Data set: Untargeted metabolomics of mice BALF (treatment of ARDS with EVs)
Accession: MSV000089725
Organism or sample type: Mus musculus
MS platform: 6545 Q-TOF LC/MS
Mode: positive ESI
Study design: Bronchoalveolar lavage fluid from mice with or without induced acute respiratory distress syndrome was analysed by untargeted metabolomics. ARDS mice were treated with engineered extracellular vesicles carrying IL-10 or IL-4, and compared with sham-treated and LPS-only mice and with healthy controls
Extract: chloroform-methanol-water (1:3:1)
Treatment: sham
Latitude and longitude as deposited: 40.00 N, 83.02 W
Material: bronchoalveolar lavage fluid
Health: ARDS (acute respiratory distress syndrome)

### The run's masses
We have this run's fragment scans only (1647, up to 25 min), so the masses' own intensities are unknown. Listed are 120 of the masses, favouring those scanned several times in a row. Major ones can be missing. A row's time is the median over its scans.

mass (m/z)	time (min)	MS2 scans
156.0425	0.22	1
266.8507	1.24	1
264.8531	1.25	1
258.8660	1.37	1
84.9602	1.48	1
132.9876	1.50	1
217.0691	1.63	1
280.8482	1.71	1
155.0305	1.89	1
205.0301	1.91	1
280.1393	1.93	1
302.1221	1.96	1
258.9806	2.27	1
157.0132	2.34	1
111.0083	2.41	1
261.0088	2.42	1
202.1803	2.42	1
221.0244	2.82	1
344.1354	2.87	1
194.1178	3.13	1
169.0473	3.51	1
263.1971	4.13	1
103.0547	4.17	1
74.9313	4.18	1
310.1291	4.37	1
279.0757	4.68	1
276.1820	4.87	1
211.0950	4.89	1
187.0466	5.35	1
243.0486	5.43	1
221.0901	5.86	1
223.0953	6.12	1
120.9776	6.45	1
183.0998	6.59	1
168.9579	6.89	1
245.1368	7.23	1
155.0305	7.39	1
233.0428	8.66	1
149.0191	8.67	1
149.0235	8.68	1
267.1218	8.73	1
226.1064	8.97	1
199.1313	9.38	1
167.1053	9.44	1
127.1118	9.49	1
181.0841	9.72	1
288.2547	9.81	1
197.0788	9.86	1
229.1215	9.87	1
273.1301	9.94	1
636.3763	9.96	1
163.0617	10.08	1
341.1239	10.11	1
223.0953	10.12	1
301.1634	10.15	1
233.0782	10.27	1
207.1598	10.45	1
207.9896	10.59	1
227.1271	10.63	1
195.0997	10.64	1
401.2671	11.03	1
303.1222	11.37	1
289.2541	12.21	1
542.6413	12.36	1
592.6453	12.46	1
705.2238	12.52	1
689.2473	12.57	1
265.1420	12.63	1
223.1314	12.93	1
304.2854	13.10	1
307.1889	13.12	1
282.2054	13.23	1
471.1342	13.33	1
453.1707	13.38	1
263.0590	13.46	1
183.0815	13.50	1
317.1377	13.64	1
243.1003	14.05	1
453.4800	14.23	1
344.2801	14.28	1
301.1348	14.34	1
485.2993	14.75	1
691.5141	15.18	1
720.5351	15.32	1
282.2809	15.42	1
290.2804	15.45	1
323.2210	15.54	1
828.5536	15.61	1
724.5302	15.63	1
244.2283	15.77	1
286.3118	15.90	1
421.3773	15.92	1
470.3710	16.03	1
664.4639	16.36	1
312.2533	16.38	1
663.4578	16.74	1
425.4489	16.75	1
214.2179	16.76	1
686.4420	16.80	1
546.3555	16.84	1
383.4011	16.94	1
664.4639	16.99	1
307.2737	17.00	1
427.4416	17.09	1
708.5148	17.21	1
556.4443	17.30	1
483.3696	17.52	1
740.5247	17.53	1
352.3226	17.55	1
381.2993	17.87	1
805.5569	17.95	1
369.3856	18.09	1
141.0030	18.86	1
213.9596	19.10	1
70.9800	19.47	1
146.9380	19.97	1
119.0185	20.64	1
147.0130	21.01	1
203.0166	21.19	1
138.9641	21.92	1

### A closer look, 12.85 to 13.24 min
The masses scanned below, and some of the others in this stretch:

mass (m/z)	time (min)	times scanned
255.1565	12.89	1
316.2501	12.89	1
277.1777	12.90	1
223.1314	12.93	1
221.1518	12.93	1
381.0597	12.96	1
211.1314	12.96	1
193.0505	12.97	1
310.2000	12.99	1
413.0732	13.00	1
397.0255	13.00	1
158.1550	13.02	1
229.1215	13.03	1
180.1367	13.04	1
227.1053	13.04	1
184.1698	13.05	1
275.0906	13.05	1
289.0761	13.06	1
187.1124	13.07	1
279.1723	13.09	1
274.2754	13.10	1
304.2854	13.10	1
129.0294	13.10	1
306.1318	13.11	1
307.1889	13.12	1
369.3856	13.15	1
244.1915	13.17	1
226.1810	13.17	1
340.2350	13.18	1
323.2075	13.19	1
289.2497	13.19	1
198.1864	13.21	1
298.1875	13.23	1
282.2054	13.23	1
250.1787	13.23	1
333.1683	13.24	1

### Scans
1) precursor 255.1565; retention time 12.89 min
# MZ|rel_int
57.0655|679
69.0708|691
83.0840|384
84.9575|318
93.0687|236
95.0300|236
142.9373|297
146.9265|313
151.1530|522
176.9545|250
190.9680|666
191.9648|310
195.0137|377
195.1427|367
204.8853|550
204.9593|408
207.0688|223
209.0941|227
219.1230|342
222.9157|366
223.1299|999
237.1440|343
Losses from the precursor: CH4O to 223.1299. No formula scored well. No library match.

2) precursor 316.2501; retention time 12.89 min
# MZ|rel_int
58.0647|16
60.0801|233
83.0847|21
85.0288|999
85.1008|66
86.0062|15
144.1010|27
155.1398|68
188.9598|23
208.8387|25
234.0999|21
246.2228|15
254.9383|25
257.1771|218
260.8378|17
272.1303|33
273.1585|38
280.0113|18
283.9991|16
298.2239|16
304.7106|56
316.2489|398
Level 3: CAR 10:0 | C17H33NO4 | [M+H]+.
Assigned peaks: 60.0801 C3H10N+ | 85.0288 C4H5O2+ | 85.1008 C6H13+ | 316.2489 precursor

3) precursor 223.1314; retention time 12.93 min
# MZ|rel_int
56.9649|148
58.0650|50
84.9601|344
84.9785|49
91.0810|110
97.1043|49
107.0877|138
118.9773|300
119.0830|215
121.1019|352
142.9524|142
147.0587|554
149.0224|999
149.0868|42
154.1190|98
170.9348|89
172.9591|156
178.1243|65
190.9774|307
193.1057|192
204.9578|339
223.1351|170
Tentative composition C11H20NaO3+. This spectrum alone may not be enough to confirm it. Some main peaks are unassigned, so the spectrum may be mixed.

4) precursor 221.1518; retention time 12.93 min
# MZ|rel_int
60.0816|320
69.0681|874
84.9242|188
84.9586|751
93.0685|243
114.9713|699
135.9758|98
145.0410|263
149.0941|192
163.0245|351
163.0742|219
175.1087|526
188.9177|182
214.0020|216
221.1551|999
Losses from the precursor: C2H6O to 175.1087. No formula scored well. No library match.

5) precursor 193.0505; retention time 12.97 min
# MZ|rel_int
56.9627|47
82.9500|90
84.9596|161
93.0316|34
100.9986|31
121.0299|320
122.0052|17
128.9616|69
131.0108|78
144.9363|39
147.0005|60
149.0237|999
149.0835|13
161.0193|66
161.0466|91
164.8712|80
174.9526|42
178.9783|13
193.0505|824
Likely formula C10H8O4 ([M+H]+, ion C10H9O4+). Estimated probability 0.73.
Assigned peaks: 149.0237 C8H5O3+ (C2H4O lost) | 193.0505 precursor
Structure candidates for C10H8O4 [M+H]+, most likely first: 5-hydroxy-4-methoxy-1-benzofuran-2-carbaldehyde, COc1c(O)ccc2oc(C=O)cc12, p=0.11 | CC1OC(=O)c2cccc(c2)C(=O)O1, p=0.08 | 2-ethenoxycarbonylbenzoic acid, C=COC(=O)c1ccccc1C(=O)O, p=0.06 | ethenyl 2-formyloxybenzoate, C=COC(=O)c1ccccc1OC=O, p=0.03 | not listed, p=0.72

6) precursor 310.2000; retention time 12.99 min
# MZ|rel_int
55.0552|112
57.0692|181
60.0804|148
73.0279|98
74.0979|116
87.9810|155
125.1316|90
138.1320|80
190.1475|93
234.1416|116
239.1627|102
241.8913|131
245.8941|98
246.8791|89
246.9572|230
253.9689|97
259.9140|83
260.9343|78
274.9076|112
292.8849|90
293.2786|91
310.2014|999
No formula scored well. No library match.

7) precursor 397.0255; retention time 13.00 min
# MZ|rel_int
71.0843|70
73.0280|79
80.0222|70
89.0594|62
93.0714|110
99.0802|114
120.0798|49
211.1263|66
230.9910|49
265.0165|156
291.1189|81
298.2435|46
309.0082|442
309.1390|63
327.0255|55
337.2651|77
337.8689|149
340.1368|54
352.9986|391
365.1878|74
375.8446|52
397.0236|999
No formula scored well. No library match.

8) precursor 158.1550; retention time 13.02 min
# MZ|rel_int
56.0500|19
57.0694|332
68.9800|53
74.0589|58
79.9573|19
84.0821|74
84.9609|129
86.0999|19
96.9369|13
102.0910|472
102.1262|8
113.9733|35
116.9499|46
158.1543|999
Likely formula C9H19NO ([M+H]+, ion C9H20NO+). Estimated probability 0.91.
Assigned peaks: 56.0500 C3H6N+ | 57.0694 C4H9+ | 102.0910 C5H12NO+ (C4H8 lost) | 158.1543 precursor

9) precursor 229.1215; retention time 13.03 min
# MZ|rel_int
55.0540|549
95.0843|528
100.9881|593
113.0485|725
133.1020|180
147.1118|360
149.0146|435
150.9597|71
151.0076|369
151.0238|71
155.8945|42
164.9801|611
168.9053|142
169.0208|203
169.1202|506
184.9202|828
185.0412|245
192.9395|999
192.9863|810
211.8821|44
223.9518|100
No formula scored well. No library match.

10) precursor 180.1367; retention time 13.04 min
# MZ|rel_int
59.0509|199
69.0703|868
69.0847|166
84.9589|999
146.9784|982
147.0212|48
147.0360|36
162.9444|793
Comes out with scan 8, and together they fit one molecule, C9H19NO, as [M+H]+ there and [M+Na]+ here. The ion is then C9H19NNaO+.

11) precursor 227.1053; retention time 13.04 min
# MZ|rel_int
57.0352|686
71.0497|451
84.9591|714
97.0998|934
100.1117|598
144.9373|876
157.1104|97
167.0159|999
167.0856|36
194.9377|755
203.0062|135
No formula scored well. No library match.

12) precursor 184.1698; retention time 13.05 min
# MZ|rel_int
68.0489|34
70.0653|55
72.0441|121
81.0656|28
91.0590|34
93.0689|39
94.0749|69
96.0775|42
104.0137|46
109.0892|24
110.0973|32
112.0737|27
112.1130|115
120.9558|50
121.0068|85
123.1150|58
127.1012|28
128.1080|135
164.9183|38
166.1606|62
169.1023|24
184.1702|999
Tentative composition C11H22NO+.

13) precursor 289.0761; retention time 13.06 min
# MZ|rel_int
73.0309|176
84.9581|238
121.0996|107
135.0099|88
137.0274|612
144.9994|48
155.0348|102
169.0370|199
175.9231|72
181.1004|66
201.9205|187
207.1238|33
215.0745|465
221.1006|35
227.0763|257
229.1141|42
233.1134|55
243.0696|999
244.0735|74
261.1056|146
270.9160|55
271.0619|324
Losses from the precursor: CH2O2 to 243.0696, C2H2O3 to 215.0745. No formula scored well. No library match.

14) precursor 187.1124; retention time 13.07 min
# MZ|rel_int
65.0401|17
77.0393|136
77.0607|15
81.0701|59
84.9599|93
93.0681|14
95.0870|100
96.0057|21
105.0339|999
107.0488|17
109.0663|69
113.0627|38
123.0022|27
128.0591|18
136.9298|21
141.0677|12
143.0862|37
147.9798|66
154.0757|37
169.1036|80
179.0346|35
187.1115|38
Tentative composition C13H15O+. This spectrum alone may not be enough to confirm it. Estimated probability 0.75.
Assigned peaks: 77.0393 C6H5+ | 81.0701 C6H9+ | 105.0339 C7H5O+ (C6H10 lost) | 187.1115 precursor

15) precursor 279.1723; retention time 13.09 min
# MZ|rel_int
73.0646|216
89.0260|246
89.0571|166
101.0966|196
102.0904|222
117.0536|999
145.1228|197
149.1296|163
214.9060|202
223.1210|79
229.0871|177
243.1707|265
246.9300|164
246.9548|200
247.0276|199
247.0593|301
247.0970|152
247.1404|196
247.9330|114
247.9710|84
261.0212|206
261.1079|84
No formula scored well. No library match.

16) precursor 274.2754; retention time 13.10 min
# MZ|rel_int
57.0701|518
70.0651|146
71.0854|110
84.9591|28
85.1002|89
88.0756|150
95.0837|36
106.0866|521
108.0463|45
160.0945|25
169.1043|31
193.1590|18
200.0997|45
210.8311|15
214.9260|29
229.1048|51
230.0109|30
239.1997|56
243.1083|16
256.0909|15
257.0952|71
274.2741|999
Likely formula C16H35NO2 ([M+H]+, ion C16H36NO2+). Estimated probability 0.87.
Assigned peaks: 57.0701 C4H9+ | 70.0651 C4H8N+ | 71.0854 C5H11+ | 88.0756 C4H10NO+ | 106.0866 C4H12NO2+ | 274.2741 precursor
Structure candidates, most likely first: Lauryldiethanolamine, CCCCCCCCCCCCN(CCO)CCO as [M+H]+, p=0.29 | Palmitic acid, CCCCCCCCCCCCCCCC(=O)O as [M+NH4]+, p=0.10 | Methyl pentadecanoate, CCCCCCCCCCCCCCC(=O)OC as [M+NH4]+, p=0.07 | not listed, p=0.54

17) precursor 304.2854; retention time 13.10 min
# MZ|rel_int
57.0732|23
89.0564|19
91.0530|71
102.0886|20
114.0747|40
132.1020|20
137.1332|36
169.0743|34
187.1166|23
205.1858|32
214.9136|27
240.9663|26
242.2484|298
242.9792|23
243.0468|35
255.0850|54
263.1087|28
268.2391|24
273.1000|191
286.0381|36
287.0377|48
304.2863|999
Likely formula C17H37NO3 ([M+H]+, ion C17H38NO3+).

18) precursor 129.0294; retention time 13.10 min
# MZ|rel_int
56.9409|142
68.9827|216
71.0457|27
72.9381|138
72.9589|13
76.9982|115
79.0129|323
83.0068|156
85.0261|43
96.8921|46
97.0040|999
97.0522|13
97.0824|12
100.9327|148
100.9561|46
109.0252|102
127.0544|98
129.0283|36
Losses from the precursor: CH4O to 97.0040. No formula scored well. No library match.

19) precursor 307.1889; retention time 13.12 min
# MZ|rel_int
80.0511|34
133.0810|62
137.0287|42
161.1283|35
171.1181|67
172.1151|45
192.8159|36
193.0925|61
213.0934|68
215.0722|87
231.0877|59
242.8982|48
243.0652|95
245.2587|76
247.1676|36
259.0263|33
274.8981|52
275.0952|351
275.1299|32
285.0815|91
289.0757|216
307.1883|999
Tentative composition C16H28NaO4+. This scan alone may not settle the call.

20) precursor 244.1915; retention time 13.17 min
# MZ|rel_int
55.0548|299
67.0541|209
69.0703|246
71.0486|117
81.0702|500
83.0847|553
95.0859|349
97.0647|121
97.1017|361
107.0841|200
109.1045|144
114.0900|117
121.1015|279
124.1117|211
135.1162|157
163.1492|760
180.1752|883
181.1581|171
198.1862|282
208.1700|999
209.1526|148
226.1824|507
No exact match. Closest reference: Brassylic acid, O=C(O)CCCCCCCCCCCC(=O)O ([M+H]+ 245.1747), shifted by -0.9840 (+HN -O). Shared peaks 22, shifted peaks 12. Formula C13H25NO3, [M+H]+. Suggests O replaced by NH (such as acid to amide). The scaffold is a hypothesis.
Assigned peaks: 55.0548 C4H7+ | 67.0541 C5H7+ | 69.0703 C5H9+ | 71.0486 C4H7O+ | 81.0702 C6H9+ | 95.0859 C7H11+ | 97.0647 C6H9O+ | 97.1017 C7H13+ | 121.1015 C9H13+ | 124.1117 C8H14N+ | 135.1162 C10H15+ | 163.1492 C12H19+ | 180.1752 C12H22N+ (CH2O2 + H2O lost) | 181.1581 C12H21O+ (CH5NO2 lost) | 198.1862 C12H24NO+ (CH2O2 lost) | 208.1700 C13H22NO+ (2 H2O lost)

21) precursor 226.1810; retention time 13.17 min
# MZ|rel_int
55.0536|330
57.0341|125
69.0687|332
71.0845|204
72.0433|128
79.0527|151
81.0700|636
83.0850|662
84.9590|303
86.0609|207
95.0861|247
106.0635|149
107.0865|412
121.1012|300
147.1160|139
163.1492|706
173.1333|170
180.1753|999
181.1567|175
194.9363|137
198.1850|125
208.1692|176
Elutes with scan 20, and together they fit one molecule, C13H25NO3, as [M+H]+ there and [M+H-H2O]+ here. That would make the ion C13H24NO2+.
Assigned peaks: 55.0536 C4H7+ | 57.0341 C3H5O+ | 81.0700 C6H9+ | 83.0850 C6H11+ | 86.0609 C4H8NO+ | 95.0861 C7H11+ | 107.0865 C8H11+ | 121.1012 C9H13+ | 163.1492 C12H19+ (CH5NO2 lost) | 173.1333 C13H17+ (2 H2O + NH3 lost) | 180.1753 C12H22N+ (CH2O2 lost) | 198.1850 C12H24NO+ (CO lost) | 208.1692 C13H22NO+ (H2O lost)

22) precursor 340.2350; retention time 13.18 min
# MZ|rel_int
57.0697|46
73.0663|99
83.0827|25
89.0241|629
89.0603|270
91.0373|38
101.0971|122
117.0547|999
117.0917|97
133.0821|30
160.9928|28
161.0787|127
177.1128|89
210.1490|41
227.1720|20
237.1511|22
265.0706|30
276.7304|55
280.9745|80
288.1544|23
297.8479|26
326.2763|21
[M+NH4]+ of C15H30O7, probably 2-[2-[2-(2-butoxyethoxy)ethoxy]ethoxy]ethyl ethyl carbonate, CCCCOCCOCCOCCOCCOC(=O)OCC. Estimated probability 0.73. Likely class: Organic carbonic acids and derivatives.
Assigned peaks: 57.0697 C4H9+ (*CCCC) | 89.0241 C3H5O3+ | 89.0603 C4H9O2+ | 101.0971 C6H13O+ (*CCOCCCC) | 117.0547 C5H9O3+ (*CCOC(=O)OCC) | 117.0917 C6H13O2+ (*OCCOCCCC) | 177.1128 C8H17O4+ | 210.1490 C12H20NO2+
Structure candidates for C15H30O7 [M+NH4]+, most likely first: 2-[2-[2-(2-butoxyethoxy)ethoxy]ethoxy]ethyl ethyl carbonate, CCCCOCCOCCOCCOCCOC(=O)OCC, p=0.73 | not listed, p=0.27

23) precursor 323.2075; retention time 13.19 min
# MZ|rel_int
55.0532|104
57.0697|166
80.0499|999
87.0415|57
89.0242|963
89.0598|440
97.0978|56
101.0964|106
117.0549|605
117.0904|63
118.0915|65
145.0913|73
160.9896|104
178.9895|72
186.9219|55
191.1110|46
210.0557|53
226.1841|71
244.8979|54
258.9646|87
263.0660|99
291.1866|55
Elutes with scan 22, and together they fit one molecule, C15H30O7, as [M+NH4]+ there and [M+H]+ here. That would make the ion C15H31O7+.
Assigned peaks: 57.0697 C4H9+ | 89.0242 C3H5O3+ | 89.0598 C4H9O2+ | 101.0964 C6H13O+ | 117.0549 C5H9O3+ | 117.0904 C6H13O2+

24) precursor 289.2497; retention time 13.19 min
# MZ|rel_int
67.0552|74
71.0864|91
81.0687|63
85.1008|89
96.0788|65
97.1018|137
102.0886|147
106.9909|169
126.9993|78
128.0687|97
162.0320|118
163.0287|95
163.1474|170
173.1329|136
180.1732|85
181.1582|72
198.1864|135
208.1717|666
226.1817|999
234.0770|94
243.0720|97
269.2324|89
Tentative composition C15H33N2O3+.

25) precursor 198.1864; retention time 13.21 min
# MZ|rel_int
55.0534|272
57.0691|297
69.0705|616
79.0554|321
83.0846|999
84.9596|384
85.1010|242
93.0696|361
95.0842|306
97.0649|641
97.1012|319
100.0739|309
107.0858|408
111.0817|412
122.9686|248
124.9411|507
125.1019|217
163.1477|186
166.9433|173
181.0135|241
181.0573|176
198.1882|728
Losses from the precursor: H2O + NH3 to 163.1477. No formula scored well. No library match.

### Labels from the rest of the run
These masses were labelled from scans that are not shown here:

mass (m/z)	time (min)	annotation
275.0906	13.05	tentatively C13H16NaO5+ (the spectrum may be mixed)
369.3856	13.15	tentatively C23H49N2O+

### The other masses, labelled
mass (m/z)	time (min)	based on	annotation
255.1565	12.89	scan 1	unassigned
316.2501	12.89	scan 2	CAR 10:0, C17H33NO4 [M+H]+
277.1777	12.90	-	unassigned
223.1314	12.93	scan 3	tentatively C11H20NaO3+ (the spectrum may be mixed)
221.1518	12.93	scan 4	unassigned
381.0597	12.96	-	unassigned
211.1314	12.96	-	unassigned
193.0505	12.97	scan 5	probably C10H8O4 [M+H]+
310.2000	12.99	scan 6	unassigned
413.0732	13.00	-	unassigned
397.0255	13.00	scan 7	unassigned
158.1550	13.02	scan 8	probably C9H19NO [M+H]+
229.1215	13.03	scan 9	unassigned
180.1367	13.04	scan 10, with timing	probably [M+Na]+ of the molecule that gives 158.1550 (C9H19NO)
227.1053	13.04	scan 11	unassigned
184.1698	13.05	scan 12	tentatively C11H22NO+
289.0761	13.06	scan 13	unassigned
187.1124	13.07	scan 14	tentatively C13H15O+
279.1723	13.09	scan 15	unassigned
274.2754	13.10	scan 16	probably C16H35NO2 [M+H]+
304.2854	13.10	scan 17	probably C17H37NO3 [M+H]+
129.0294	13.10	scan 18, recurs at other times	unassigned (perhaps background, or a peak's tail)
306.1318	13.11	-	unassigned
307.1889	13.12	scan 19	tentatively C16H28NaO4+
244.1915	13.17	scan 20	probably C13H25NO3 [M+H]+
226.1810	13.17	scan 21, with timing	probably [M+H-H2O]+ of the molecule that gives 244.1915 (C13H25NO3)
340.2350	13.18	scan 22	likely 2-[2-[2-(2-butoxyethoxy)ethoxy]ethoxy]ethyl ethyl carbonate, C15H30O7 [M+NH4]+, usually a lab contaminant
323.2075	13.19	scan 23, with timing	probably [M+H]+ of the molecule that gives 340.2350 (C15H30O7), usually a lab contaminant
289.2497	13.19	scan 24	tentatively C15H33N2O3+
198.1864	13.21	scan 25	unassigned
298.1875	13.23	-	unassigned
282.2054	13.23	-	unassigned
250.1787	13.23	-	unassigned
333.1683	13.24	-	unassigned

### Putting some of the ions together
- At 13.02 min, 2 masses probably come from one molecule, C9H19NO: 158.1550 [M+H]+ and 180.1367 [M+Na]+.
- At 13.17 min, 2 masses probably come from one molecule, C13H25NO3: 244.1915 [M+H]+ and 226.1810 [M+H-H2O]+.
- At 13.18 min, 2 masses probably come from one molecule, likely 2-[2-[2-(2-butoxyethoxy)ethoxy]ethoxy]ethyl ethyl carbonate (C15H30O7), usually a lab contaminant: 340.2350 [M+NH4]+ and 323.2075 [M+H]+.